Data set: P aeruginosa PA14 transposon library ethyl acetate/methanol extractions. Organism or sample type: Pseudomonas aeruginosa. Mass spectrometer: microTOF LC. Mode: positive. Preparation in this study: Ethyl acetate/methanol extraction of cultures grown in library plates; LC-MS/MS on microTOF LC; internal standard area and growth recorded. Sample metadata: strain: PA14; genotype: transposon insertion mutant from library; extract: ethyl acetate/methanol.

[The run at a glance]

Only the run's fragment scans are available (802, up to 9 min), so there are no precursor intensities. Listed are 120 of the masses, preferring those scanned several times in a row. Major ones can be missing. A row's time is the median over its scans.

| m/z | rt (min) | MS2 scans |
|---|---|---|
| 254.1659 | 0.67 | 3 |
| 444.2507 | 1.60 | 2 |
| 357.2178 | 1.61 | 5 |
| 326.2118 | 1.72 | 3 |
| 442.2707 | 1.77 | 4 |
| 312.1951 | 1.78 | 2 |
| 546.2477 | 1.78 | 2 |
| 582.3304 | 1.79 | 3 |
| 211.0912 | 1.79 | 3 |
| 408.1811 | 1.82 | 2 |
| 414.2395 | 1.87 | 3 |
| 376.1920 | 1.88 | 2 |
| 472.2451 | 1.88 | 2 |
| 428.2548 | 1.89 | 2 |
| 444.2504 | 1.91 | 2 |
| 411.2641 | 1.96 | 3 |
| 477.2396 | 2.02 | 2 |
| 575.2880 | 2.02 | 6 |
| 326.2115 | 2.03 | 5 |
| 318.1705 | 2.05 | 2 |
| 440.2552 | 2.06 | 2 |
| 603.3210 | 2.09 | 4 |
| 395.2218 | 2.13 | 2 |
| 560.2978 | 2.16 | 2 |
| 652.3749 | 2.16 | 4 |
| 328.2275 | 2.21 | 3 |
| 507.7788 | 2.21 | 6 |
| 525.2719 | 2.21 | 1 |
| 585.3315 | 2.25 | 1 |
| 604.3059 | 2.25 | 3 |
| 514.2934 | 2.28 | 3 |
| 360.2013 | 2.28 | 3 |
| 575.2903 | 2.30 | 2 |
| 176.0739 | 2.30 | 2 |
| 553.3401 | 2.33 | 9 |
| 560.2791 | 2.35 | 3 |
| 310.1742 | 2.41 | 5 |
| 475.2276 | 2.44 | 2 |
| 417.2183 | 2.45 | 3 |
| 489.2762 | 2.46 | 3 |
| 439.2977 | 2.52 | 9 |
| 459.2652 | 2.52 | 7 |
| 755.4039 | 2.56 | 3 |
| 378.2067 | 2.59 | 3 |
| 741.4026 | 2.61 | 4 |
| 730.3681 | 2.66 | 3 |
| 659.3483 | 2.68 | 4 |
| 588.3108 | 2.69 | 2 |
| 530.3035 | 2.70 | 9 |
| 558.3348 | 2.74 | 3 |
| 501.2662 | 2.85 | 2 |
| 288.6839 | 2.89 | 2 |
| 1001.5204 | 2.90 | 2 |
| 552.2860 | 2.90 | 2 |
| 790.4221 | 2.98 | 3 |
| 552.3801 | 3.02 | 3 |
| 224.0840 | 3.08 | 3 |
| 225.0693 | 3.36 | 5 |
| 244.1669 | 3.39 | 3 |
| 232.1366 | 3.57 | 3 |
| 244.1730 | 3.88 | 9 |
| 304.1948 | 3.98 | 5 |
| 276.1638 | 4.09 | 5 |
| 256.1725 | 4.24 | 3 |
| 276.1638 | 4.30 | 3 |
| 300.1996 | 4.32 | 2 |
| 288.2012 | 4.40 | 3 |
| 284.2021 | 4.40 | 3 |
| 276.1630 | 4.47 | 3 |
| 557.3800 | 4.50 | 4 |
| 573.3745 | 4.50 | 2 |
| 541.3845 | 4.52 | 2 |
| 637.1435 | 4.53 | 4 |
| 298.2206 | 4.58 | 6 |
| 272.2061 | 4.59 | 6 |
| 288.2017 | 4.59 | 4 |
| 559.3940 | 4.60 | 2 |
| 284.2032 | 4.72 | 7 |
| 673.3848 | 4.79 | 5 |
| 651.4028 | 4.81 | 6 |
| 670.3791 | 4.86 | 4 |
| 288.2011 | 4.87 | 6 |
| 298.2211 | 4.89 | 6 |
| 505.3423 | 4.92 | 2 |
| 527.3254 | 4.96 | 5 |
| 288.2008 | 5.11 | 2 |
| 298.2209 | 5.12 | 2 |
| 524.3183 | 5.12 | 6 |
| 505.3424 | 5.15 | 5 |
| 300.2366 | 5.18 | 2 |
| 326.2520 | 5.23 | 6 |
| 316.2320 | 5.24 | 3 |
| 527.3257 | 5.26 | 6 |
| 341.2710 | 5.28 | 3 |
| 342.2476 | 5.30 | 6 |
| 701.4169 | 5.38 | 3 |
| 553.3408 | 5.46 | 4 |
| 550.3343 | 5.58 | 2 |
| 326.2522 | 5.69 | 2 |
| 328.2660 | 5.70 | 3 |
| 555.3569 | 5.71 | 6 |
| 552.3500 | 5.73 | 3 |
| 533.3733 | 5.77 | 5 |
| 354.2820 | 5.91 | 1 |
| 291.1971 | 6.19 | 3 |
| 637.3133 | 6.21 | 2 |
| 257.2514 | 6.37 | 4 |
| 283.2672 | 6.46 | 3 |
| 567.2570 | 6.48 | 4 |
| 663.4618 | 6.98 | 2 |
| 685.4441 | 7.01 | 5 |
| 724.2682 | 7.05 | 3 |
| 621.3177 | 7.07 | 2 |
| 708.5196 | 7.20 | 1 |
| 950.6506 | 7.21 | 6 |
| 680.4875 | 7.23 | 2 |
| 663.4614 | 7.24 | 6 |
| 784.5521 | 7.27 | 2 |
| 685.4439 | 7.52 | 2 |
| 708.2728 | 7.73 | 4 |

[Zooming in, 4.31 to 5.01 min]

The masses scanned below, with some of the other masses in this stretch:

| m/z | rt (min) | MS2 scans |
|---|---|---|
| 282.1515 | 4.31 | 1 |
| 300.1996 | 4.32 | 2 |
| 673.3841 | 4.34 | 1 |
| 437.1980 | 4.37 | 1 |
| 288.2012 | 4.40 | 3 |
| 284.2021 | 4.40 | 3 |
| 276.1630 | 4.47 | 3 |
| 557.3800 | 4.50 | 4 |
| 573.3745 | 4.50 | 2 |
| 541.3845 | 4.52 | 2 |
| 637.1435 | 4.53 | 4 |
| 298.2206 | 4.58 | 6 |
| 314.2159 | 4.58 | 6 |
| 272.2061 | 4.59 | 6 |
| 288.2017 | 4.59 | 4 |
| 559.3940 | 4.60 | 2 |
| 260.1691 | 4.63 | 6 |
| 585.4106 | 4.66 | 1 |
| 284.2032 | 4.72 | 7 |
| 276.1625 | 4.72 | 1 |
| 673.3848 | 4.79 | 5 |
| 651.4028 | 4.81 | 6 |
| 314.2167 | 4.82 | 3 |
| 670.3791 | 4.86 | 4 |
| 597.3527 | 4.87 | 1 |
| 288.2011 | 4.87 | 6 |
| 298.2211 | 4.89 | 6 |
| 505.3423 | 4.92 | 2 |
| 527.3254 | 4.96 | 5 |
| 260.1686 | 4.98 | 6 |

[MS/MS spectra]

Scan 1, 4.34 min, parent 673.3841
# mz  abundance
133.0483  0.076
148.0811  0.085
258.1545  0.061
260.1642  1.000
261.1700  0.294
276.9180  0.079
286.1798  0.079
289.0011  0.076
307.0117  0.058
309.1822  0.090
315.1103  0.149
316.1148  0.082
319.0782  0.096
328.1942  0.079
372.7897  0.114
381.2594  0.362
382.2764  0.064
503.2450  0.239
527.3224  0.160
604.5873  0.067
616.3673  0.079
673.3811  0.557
Tentative composition C32H58NaO13+. A better scan would help confirm this. (p = 0.63).
Peak formulas, by exact mass:
  133.0483 C5H9O4+
  315.1103 C14H19O8+
  673.3811 precursor
Ranked candidates for C32H58O13 [M+Na]+:
  Rha-Rha-C10-C10, CCCCCCCC(CC(=O)O)OC(=O)CC(CCCCCCC)OC1OC(C)C(O)C(O)C1OC1OC(C)C(O)C(O)C1O 0.35
  CCCCCCCC(CC(=O)O)OC(=O)CC(CCCCCCC)OC1OC(C)C(O)C(OC2OC(C)C(O)C(O)C2O)C1O 0.03
  CCCCCCCC(CC(=O)O)OC(=O)CC(CCCCCCC)OC1(OC2OC(C)C(O)C(O)C2O)COC(C)C(O)C1O 0.03
  other 0.59

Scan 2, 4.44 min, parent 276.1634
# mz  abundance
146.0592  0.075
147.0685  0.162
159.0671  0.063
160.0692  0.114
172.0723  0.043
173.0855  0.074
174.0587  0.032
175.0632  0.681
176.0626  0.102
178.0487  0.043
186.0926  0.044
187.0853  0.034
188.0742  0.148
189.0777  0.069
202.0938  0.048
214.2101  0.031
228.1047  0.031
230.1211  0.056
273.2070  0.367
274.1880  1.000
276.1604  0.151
Ion C16H22NO3+, likely [M+H]+ of C16H21NO3; structure open. Much of the strong signal is not assigned to this ion.

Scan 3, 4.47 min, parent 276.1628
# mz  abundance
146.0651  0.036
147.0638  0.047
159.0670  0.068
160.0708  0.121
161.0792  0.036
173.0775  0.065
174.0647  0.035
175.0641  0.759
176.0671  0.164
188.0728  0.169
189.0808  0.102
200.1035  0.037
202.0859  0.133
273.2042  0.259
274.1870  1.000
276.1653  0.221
Ion C16H22NO3+, likely [M+H]+ of C16H21NO3; structure open. Much of the strong signal is not assigned to this ion.

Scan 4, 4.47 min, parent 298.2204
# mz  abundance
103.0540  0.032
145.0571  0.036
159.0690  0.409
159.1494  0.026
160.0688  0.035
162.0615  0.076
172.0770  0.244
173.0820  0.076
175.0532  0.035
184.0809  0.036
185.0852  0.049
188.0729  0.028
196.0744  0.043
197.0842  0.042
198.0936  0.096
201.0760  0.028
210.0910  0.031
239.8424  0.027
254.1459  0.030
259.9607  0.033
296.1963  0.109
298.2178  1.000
Tentative composition C20H28NO+. (p = 0.80).
Peak formulas, by exact mass:
  103.0540 C8H7+ (C12H21NO lost)
  172.0770 C11H10NO+ (C9H18 lost)
  198.0936 C13H12NO+ (C7H16 lost)
  298.2178 precursor
Ranked candidates for C20H27NO [M+H]+:
  2-[(Z)-undec-4-enyl]-1H-quinolin-4-one, CCCCCCC=CCCCc1cc(=O)c2ccccc2[nH]1 0.07
  2-undec-3-enyl-1H-quinolin-4-one, CCCCCCCC=CCCc1cc(=O)c2ccccc2[nH]1 0.05
  other 0.88

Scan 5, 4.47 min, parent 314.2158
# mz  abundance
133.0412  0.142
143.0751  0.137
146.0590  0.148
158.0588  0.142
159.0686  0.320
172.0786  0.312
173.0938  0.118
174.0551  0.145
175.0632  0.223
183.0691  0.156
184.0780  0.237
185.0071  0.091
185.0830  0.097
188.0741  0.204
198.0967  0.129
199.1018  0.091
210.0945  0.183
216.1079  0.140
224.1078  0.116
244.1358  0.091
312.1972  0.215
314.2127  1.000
Tentative composition C20H28NO2+. A better scan would help confirm this.

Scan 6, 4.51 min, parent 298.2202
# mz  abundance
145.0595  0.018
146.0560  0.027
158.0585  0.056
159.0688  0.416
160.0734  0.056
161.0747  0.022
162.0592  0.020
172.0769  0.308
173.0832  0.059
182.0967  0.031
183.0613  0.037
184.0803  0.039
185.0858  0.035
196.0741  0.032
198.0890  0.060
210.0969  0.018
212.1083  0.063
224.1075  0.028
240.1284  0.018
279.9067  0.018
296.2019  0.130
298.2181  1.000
Tentatively CCCCCCCCC=CCc1cc(=O)c2ccccc2[nH]1 or a related isomer (C20H27NO, [M+H]+). (p = 0.62). Class: Quinolines and derivatives.
Peak formulas, by exact mass:
  158.0585 C10H8NO+ (C10H20 lost)
  172.0769 C11H10NO+ (C9H18 lost)
  182.0967 C13H12N+ (C7H16O lost)
  198.0890 C13H12NO+ (C7H16 lost)
  212.1083 C14H14NO+ (C6H14 lost)
  298.2181 precursor
Ranked candidates for C20H27NO [M+H]+:
  CCCCCCCCC=CCc1cc(=O)c2ccccc2[nH]1 0.48
  2-[(E)-dec-1-enyl]-1-methylquinolin-4-one, CCCCCCCCC=Cc1cc(=O)c2ccccc2n1C 0.06
  2-octyl-1-prop-1-enylquinolin-4-one, CC=Cn1c(CCCCCCCC)cc(=O)c2ccccc21 0.04
  other 0.42

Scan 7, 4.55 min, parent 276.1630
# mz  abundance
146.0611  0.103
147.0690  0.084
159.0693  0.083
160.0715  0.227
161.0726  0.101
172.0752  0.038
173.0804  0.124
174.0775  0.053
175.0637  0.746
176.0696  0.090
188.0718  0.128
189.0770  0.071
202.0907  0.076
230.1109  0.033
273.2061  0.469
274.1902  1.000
Tentative composition C16H22NO3+. A better scan would help confirm this. Much of the strong signal is not assigned to this ion.

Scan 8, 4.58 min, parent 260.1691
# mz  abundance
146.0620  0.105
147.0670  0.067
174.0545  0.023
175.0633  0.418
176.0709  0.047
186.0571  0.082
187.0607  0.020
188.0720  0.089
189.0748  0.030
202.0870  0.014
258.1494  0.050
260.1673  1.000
Ion C16H22NO2+, likely [M+H]+ of C16H21NO2; structure open. (p = 0.77).
Peak formulas, by exact mass:
  174.0545 C10H8NO2+ (C6H14 lost)
  176.0709 C10H10NO2+ (C6H12 lost)
  188.0720 C11H10NO2+ (C5H12 lost)
  260.1673 precursor
Ranked candidates for C16H21NO2 [M+H]+:
  2-heptyl-3-hydroxy-4(1H)-Quinolone, CCCCCCCc1nc2ccccc2c(O)c1O 0.25
  other 0.75

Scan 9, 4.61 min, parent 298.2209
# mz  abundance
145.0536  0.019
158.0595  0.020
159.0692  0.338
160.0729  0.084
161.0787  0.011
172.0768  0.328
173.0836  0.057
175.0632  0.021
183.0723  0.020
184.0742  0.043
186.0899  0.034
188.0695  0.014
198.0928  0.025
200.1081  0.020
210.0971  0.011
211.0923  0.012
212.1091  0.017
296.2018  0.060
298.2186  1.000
Tentatively CCCCCCCCC=CCc1cc(=O)c2ccccc2[nH]1 or a related isomer (C20H27NO, [M+H]+). (p = 0.52). Class: Quinolines and derivatives.
Peak formulas, by exact mass:
  158.0595 C10H8NO+ (C10H20 lost)
  172.0768 C11H10NO+ (C9H18 lost)
  186.0899 C12H12NO+ (C8H16 lost)
  198.0928 C13H12NO+ (C7H16 lost)
  200.1081 C13H14NO+ (C7H14 lost)
  212.1091 C14H14NO+ (C6H14 lost)
  298.2186 precursor

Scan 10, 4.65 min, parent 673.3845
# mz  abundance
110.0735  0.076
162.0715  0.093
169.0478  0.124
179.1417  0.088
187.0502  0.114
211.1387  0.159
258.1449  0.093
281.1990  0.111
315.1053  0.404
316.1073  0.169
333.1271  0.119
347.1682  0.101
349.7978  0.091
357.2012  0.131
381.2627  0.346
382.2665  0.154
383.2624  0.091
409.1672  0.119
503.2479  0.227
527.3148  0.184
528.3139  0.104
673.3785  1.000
Tentative composition C32H58NaO13+. A better scan would help confirm this. (p = 0.84).
Peak formulas, by exact mass:
  281.1990 C13H29O6+
  383.2624 C18H39O8+
  527.3148 C26H48NaO9+ (C6H10O4 lost)
  673.3785 precursor
Ranked candidates for C32H58O13 [M+Na]+:
  Rha-Rha-C10-C10, CCCCCCCC(CC(=O)O)OC(=O)CC(CCCCCCC)OC1OC(C)C(O)C(O)C1OC1OC(C)C(O)C(O)C1O 0.28
  CCCCCCCC(CC(=O)O)OC(=O)CC(CCCCCCC)OC1OC(C)C(O)C(OC2OC(C)C(O)C(O)C2O)C1O 0.11
  CCCCCCCC(CC(=O)O)OC(=O)CC(CCCCCCC)OC1(OC2OC(C)C(O)C(O)C2O)COC(C)C(O)C1O 0.05
  CCCCCC(C)C(CC(=O)O)OC(=O)CC(OC1OC(C)C(O)C(O)C1OC1OC(C)C(O)C(O)C1O)C(C)CCCCC 0.04
  other 0.52

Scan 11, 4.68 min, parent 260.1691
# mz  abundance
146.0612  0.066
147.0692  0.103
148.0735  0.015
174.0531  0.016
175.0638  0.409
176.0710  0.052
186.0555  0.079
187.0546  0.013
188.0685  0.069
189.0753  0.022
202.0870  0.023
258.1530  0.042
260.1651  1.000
Ion C16H22NO2+, likely [M+H]+ of C16H21NO2; structure open. (p = 0.76).
Peak formulas, by exact mass:
  146.0612 C9H8NO+ (C7H14O lost)
  176.0710 C10H10NO2+ (C6H12 lost)
  188.0685 C11H10NO2+ (C5H12 lost)
  202.0870 C12H12NO2+ (C4H10 lost)
  260.1651 precursor
Ranked candidates for C16H21NO2 [M+H]+:
  2-heptyl-3-hydroxy-4(1H)-Quinolone, CCCCCCCc1nc2ccccc2c(O)c1O 0.25
  other 0.75

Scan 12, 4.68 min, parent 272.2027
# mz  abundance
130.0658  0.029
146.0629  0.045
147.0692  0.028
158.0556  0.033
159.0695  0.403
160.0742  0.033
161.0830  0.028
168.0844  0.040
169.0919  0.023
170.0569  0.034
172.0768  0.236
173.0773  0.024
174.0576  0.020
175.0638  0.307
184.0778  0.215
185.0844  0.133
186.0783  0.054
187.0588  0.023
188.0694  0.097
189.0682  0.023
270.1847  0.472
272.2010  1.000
[M+H]+ of C18H25NO; best candidate, uncertain: 2-Nonylquinolin-4(1h)-One, CCCCCCCCCc1cc(=O)c2ccccc2[nH]1.

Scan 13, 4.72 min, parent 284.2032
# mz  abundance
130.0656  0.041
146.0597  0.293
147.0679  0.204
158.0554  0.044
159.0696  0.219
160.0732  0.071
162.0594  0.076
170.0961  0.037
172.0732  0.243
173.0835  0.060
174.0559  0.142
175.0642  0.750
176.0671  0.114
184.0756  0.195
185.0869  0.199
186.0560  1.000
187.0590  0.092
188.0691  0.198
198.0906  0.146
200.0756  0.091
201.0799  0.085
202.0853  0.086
Reads as calcium adduct ion (CaC13H30N3O+). (p = 0.91)

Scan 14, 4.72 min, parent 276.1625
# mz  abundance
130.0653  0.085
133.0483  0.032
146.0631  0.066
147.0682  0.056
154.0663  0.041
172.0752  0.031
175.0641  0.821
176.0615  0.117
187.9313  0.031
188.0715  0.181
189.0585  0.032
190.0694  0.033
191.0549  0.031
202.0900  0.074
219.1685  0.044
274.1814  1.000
Ion C16H22NO3+, likely [M+H]+ of C16H21NO3; structure open. A better scan would help confirm this. (p = 0.73).
Peak formulas, by exact mass:
  130.0653 C9H8N+ (C7H14O3 lost)
  188.0715 C11H10NO2+ (C5H12O lost)
Ranked candidates:
  2-heptyl-1,3-dihydroxyquinolin-4-one, CCCCCCCc1c(O)c(=O)c2ccccc2n1O as [M+H]+ 0.10
  1-hydroxy-2-(7-hydroxyheptyl)quinolin-1-ium-4-ol, OCCCCCCCc1cc(O)c2ccccc2[n+]1O as [M+H]+ 0.08
  3-hydroxy-2-(7-hydroxyheptyl)-1H-quinolin-4-one, OCCCCCCCc1nc2ccccc2c(O)c1O as [M+H]+ (in silico) 0.08
  other 0.74

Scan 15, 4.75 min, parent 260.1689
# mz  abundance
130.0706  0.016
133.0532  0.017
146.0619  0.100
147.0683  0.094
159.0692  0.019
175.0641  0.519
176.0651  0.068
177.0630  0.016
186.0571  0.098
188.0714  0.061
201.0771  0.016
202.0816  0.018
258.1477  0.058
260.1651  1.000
Ion C16H22NO2+, likely [M+H]+ of C16H21NO2; structure open. (p = 0.76).
Peak formulas, by exact mass:
  146.0619 C9H8NO+ (C7H14O lost)
  188.0714 C11H10NO2+ (C5H12 lost)
  260.1651 precursor
Ranked candidates for C16H21NO2 [M+H]+:
  2-heptyl-3-hydroxy-4(1H)-Quinolone, CCCCCCCc1nc2ccccc2c(O)c1O 0.25
  other 0.75

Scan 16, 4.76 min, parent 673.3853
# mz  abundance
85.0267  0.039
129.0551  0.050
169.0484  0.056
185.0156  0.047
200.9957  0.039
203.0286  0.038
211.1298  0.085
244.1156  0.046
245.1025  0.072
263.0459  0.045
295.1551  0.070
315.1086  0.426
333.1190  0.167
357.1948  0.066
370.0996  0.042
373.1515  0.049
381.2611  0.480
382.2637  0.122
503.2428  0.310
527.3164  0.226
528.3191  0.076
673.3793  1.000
Tentative composition C32H58NaO13+. A better scan would help confirm this. (p = 0.72).
Peak formulas, by exact mass:
  129.0551 C6H9O3+
  211.1298 C10H20NaO3+
  245.1025 C11H17O6+
  295.1551 C16H23O5+
  357.1948 C18H29O7+
  373.1515 C17H25O9+
  527.3164 C26H48NaO9+ (C6H10O4 lost)
  673.3793 precursor
Ranked candidates for C32H58O13 [M+Na]+:
  Rha-Rha-C10-C10, CCCCCCCC(CC(=O)O)OC(=O)CC(CCCCCCC)OC1OC(C)C(O)C(O)C1OC1OC(C)C(O)C(O)C1O 0.24
  CCCCCCCC(CC(=O)O)OC(=O)CC(CCCCCCC)OC1OC(C)C(O)C(OC2OC(C)C(O)C(O)C2O)C1O 0.08
  CCCCCC(C)C(CC(=O)O)OC(=O)CC(OC1OC(C)C(O)C(O)C1OC1OC(C)C(O)C(O)C1O)C(C)CCCCC 0.05
  other 0.63

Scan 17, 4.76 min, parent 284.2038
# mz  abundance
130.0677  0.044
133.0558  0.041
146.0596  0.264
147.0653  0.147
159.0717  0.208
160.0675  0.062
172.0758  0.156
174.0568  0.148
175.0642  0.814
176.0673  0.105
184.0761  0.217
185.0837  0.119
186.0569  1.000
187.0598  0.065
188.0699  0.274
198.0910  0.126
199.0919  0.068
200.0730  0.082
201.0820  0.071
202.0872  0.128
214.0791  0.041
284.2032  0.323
Tentative composition C19H26NO+. A better scan would help confirm this. Much of the strong signal is not assigned to this ion.

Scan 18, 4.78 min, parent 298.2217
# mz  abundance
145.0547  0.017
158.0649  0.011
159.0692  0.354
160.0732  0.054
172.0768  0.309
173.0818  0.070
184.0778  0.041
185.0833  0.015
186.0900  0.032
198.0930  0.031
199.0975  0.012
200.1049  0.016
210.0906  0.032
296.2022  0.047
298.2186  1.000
Tentatively CCCCCCCCC=CCc1cc(=O)c2ccccc2[nH]1 or a related isomer (C20H27NO, [M+H]+). (p = 0.52). Class: Quinolines and derivatives.
Peak formulas, by exact mass:
  172.0768 C11H10NO+ (C9H18 lost)
  184.0778 C12H10NO+ (C8H18 lost)
  186.0900 C12H12NO+ (C8H16 lost)
  198.0930 C13H12NO+ (C7H16 lost)
  200.1049 C13H14NO+ (C7H14 lost)
  298.2186 precursor

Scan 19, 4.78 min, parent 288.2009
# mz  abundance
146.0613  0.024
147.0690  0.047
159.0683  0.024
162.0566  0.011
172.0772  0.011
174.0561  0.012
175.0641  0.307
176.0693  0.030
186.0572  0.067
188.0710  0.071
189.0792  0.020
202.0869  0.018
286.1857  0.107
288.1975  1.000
Reads as calcium adduct ion (CaC17H30N+). (p = 0.56)

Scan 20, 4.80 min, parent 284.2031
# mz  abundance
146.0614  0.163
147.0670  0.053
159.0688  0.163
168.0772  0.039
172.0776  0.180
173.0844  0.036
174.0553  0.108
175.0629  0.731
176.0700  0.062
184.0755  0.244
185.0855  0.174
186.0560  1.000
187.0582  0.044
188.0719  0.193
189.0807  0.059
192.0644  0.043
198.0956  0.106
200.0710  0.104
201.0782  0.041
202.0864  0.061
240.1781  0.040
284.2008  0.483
Tentative composition C19H26NO+. A better scan would help confirm this. Much of the strong signal is not assigned to this ion.

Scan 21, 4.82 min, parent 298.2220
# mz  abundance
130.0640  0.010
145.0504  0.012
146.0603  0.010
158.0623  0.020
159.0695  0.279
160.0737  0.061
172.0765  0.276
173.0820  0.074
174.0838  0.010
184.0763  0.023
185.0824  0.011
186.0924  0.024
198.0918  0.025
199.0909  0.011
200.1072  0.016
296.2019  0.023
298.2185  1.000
Tentatively CCCCCCCCC=CCc1cc(=O)c2ccccc2[nH]1 or a related isomer (C20H27NO, [M+H]+). (p = 0.53). Class: Quinolines and derivatives.
Peak formulas, by exact mass:
  172.0765 C11H10NO+ (C9H18 lost)
  184.0763 C12H10NO+ (C8H18 lost)
  186.0924 C12H12NO+ (C8H16 lost)
  198.0918 C13H12NO+ (C7H16 lost)
  200.1072 C13H14NO+ (C7H14 lost)
  298.2185 precursor

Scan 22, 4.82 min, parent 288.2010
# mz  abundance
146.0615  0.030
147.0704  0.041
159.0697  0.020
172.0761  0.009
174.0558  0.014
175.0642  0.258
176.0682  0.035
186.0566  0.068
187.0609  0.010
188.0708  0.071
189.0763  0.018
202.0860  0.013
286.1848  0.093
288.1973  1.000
Reads as calcium adduct ion (CaC17H30N+). (p = 0.56)

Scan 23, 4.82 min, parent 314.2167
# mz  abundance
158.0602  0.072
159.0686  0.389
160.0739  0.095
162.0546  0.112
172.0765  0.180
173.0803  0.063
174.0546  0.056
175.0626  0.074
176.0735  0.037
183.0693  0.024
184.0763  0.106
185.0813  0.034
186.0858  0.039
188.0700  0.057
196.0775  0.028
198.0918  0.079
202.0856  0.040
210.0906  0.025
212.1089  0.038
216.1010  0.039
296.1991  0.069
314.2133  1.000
Ion C20H28NO2+, likely [M+H]+ of C20H27NO2; structure open. (p = 0.75).
Peak formulas, by exact mass:
  158.0602 C10H8NO+ (C10H20O lost)
  162.0546 C9H8NO2+ (C11H20 lost)
  172.0765 C11H10NO+ (C9H18O lost)
  174.0546 C10H8NO2+ (C10H20 lost)
  184.0763 C12H10NO+ (C8H18O lost)
  188.0700 C11H10NO2+ (C9H18 lost)
  198.0918 C13H12NO+ (C7H16O lost)
  202.0856 C12H12NO2+ (C8H16 lost)
  212.1089 C14H14NO+ (C6H14O lost)
  216.1010 C13H14NO2+ (C7H14 lost)
  296.1991 C20H26NO+ (H2O lost)

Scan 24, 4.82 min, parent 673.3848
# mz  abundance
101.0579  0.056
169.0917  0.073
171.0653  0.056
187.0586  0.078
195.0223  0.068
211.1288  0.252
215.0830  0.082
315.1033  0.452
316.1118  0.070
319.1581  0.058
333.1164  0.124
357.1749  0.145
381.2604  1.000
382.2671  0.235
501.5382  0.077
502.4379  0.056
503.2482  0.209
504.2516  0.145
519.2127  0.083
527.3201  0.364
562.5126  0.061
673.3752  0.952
Tentatively Rha-Rha-C10-C10, CCCCCCCC(CC(=O)O)OC(=O)CC(CCCCCCC)OC1OC(C)C(O)C(O)C1OC1OC(C)C(O)C(O)C1O or a related isomer (C32H58O13, [M+Na]+). (p = 0.62). Class: Fatty Acyls.
Peak formulas, by exact mass:
  101.0579 C5H9O2+
  171.0653 C8H11O4+
  211.1288 C10H20NaO3+
  357.1749 C14H29O10+
  673.3752 precursor

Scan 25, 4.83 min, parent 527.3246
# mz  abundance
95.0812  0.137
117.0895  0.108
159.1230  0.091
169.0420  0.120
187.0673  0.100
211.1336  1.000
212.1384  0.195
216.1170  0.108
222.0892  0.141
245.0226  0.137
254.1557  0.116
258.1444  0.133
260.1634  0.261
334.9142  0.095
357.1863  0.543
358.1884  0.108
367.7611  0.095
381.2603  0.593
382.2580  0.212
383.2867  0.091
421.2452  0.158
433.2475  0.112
Tentatively Rha-C10-C10, CCCCCCCC(CC(=O)O)OC(=O)CC(CCCCCCC)OC1OC(C)C(O)C(O)C1O or a related isomer (C26H48O9, [M+Na]+). (p = 0.65). Class: Fatty Acyls. A better scan would help confirm this.
Peak formulas, by exact mass:
  117.0895 C6H13O2+
  211.1336 C12H19O3+
  357.1863 C16H30NaO7+ (C10H18O2 lost)
  381.2603 C20H38NaO5+ (C6H10O4 lost)
  433.2475 C21H37O9+ (C5H11Na lost)

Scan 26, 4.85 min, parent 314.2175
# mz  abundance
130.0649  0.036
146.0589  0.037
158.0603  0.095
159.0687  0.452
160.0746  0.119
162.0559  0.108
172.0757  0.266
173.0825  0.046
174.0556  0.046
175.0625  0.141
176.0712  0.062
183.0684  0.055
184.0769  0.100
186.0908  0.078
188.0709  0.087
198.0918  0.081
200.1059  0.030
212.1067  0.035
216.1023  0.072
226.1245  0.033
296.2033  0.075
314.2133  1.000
Reads as calcium adduct ion (CaC17H33NNa+). (p = 0.66)

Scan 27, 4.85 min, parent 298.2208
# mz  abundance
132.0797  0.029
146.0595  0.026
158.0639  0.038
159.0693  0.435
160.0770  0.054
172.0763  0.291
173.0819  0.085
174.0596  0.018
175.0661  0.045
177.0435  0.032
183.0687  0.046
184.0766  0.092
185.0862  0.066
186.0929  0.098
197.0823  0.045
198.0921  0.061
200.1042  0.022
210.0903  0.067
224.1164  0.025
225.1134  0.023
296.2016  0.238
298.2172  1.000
Ion C20H28NO+, likely [M+H]+ of C20H27NO; structure open. A better scan would help confirm this. (p = 0.74).
Peak formulas, by exact mass:
  132.0797 C9H10N+ (C11H18O lost)
  146.0595 C9H8NO+ (C11H20 lost)
  160.0770 C10H10NO+ (C10H18 lost)
  172.0763 C11H10NO+ (C9H18 lost)
  184.0766 C12H10NO+ (C8H18 lost)
  186.0929 C12H12NO+ (C8H16 lost)
  198.0921 C13H12NO+ (C7H16 lost)
  298.2172 precursor
Ranked candidates for C20H27NO [M+H]+:
  2-[(E)-undec-2-enyl]-3H-quinolin-4-one, CCCCCCCCC=CCC1=Nc2ccccc2C(=O)C1 0.14
  3-ethyl-2-non-1-enyl-1H-quinolin-4-one, CCCCCCCC=Cc1[nH]c2ccccc2c(=O)c1CC 0.06
  other 0.80

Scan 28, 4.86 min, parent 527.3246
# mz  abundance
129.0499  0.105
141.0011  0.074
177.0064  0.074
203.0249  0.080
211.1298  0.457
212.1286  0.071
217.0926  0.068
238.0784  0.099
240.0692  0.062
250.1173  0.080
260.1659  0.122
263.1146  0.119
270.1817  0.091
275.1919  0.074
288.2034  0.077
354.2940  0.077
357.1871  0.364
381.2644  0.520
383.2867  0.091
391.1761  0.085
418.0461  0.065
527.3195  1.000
[M+Na]+ of C26H48O9; probably Rha-C10-C10, CCCCCCCC(CC(=O)O)OC(=O)CC(CCCCCCC)OC1OC(C)C(O)C(O)C1O or a near isomer. A better scan would help confirm this. (p = 0.70).
Peak formulas, by exact mass:
  211.1298 C10H20NaO3+
  263.1146 C11H19O7+
  527.3195 precursor

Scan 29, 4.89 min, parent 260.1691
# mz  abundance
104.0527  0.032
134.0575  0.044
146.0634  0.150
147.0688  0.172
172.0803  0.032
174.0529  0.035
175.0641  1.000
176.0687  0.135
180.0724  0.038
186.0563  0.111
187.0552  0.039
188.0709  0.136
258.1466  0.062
Ion C16H22NO2+, likely [M+H]+ of C16H21NO2; structure open. (p = 0.76).
Peak formulas, by exact mass:
  188.0709 C11H10NO2+ (C5H12 lost)
Ranked candidates for C16H21NO2 [M+H]+:
  2-heptyl-3-hydroxy-4(1H)-Quinolone, CCCCCCCc1nc2ccccc2c(O)c1O 0.25
  other 0.75

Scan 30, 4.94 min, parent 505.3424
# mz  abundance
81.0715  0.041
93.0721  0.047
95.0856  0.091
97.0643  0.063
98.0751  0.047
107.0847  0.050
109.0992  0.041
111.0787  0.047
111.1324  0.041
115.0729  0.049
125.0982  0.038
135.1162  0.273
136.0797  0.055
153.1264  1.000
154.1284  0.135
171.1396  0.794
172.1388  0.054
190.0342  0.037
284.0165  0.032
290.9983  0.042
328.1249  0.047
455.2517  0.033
Appears at about the same time as scan 28, and together they fit one molecule, C26H48O9, as [M+Na]+ there and [M+H]+ here. [M+H]+ of C26H48O9; probably Rha-C10-C10, CCCCCCCC(CC(=O)O)OC(=O)CC(CCCCCCC)OC1OC(C)C(O)C(O)C1O or a near isomer. (p = 0.78). Class: Fatty Acyls.
Peak formulas, by exact mass:
  81.0715 C6H9+
  95.0856 C7H11+
  97.0643 C6H9O+
  107.0847 C8H11+
  111.0787 C7H11O+
  135.1162 C10H15+
  153.1264 C10H17O+
  171.1396 C10H19O2+

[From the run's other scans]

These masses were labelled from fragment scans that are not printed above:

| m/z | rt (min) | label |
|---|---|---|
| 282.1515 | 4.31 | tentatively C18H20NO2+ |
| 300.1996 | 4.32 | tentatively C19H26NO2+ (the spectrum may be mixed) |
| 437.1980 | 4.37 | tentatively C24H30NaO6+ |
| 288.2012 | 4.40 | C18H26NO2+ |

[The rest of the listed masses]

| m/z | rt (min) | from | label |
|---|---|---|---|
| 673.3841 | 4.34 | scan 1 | tentatively C32H58NaO13+ |
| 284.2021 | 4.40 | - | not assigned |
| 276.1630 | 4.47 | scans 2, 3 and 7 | probably C16H21NO3 [M+H]+ (the spectrum may be mixed) |
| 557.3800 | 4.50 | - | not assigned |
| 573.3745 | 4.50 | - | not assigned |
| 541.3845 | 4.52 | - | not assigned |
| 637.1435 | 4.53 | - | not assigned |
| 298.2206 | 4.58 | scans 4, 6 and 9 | tentatively CCCCCCCCC=CCc1cc(=O)c2ccccc2[nH]1 or an isomer, C20H27NO [M+H]+ |
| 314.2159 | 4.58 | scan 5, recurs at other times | tentatively C20H28NO2+ (perhaps background, or a peak's tail) |
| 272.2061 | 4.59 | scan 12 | tentatively 2-Nonylquinolin-4(1h)-One, C18H25NO [M+H]+ |
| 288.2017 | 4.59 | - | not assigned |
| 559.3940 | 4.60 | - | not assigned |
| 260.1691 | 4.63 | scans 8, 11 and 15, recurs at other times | probably C16H21NO2 [M+H]+ (perhaps background, or a peak's tail) |
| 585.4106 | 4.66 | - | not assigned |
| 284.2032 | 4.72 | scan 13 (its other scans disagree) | probably a calcium adduct ion |
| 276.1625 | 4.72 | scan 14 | probably C16H21NO3 [M+H]+ |
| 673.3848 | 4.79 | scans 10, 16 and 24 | tentatively Rha-Rha-C10-C10 or an isomer, C32H58O13 [M+Na]+ |
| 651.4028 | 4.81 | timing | probably [M+H]+ of the molecule that gives 673.3848 (tentatively Rha-Rha-C10-C10 or an isomer) |
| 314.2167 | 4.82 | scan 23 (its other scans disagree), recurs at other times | probably C20H27NO2 [M+H]+ (perhaps background, or a peak's tail) |
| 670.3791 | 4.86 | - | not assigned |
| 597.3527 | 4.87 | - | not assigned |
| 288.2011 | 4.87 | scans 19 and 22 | probably a calcium adduct ion |
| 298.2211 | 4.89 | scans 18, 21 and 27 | tentatively CCCCCCCCC=CCc1cc(=O)c2ccccc2[nH]1 or an isomer, C20H27NO [M+H]+ |
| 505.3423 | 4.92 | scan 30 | likely Rha-C10-C10 or an isomer, C26H48O9 [M+H]+ |
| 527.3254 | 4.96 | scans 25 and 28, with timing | probably [M+Na]+ of the molecule that gives 505.3423 (likely Rha-C10-C10 or an isomer) |
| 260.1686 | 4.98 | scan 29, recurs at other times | probably C16H21NO2 [M+H]+ (perhaps background, or a peak's tail) |

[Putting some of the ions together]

- At 4.79 min, 2 masses probably come from one molecule, tentatively Rha-Rha-C10-C10 or an isomer (C32H58O13): 673.3848 [M+Na]+ and 651.4028 [M+H]+.
- At 4.92 min, 2 masses probably come from one molecule, likely Rha-C10-C10 or an isomer (C26H48O9): 505.3423 [M+H]+ and 527.3254 [M+Na]+.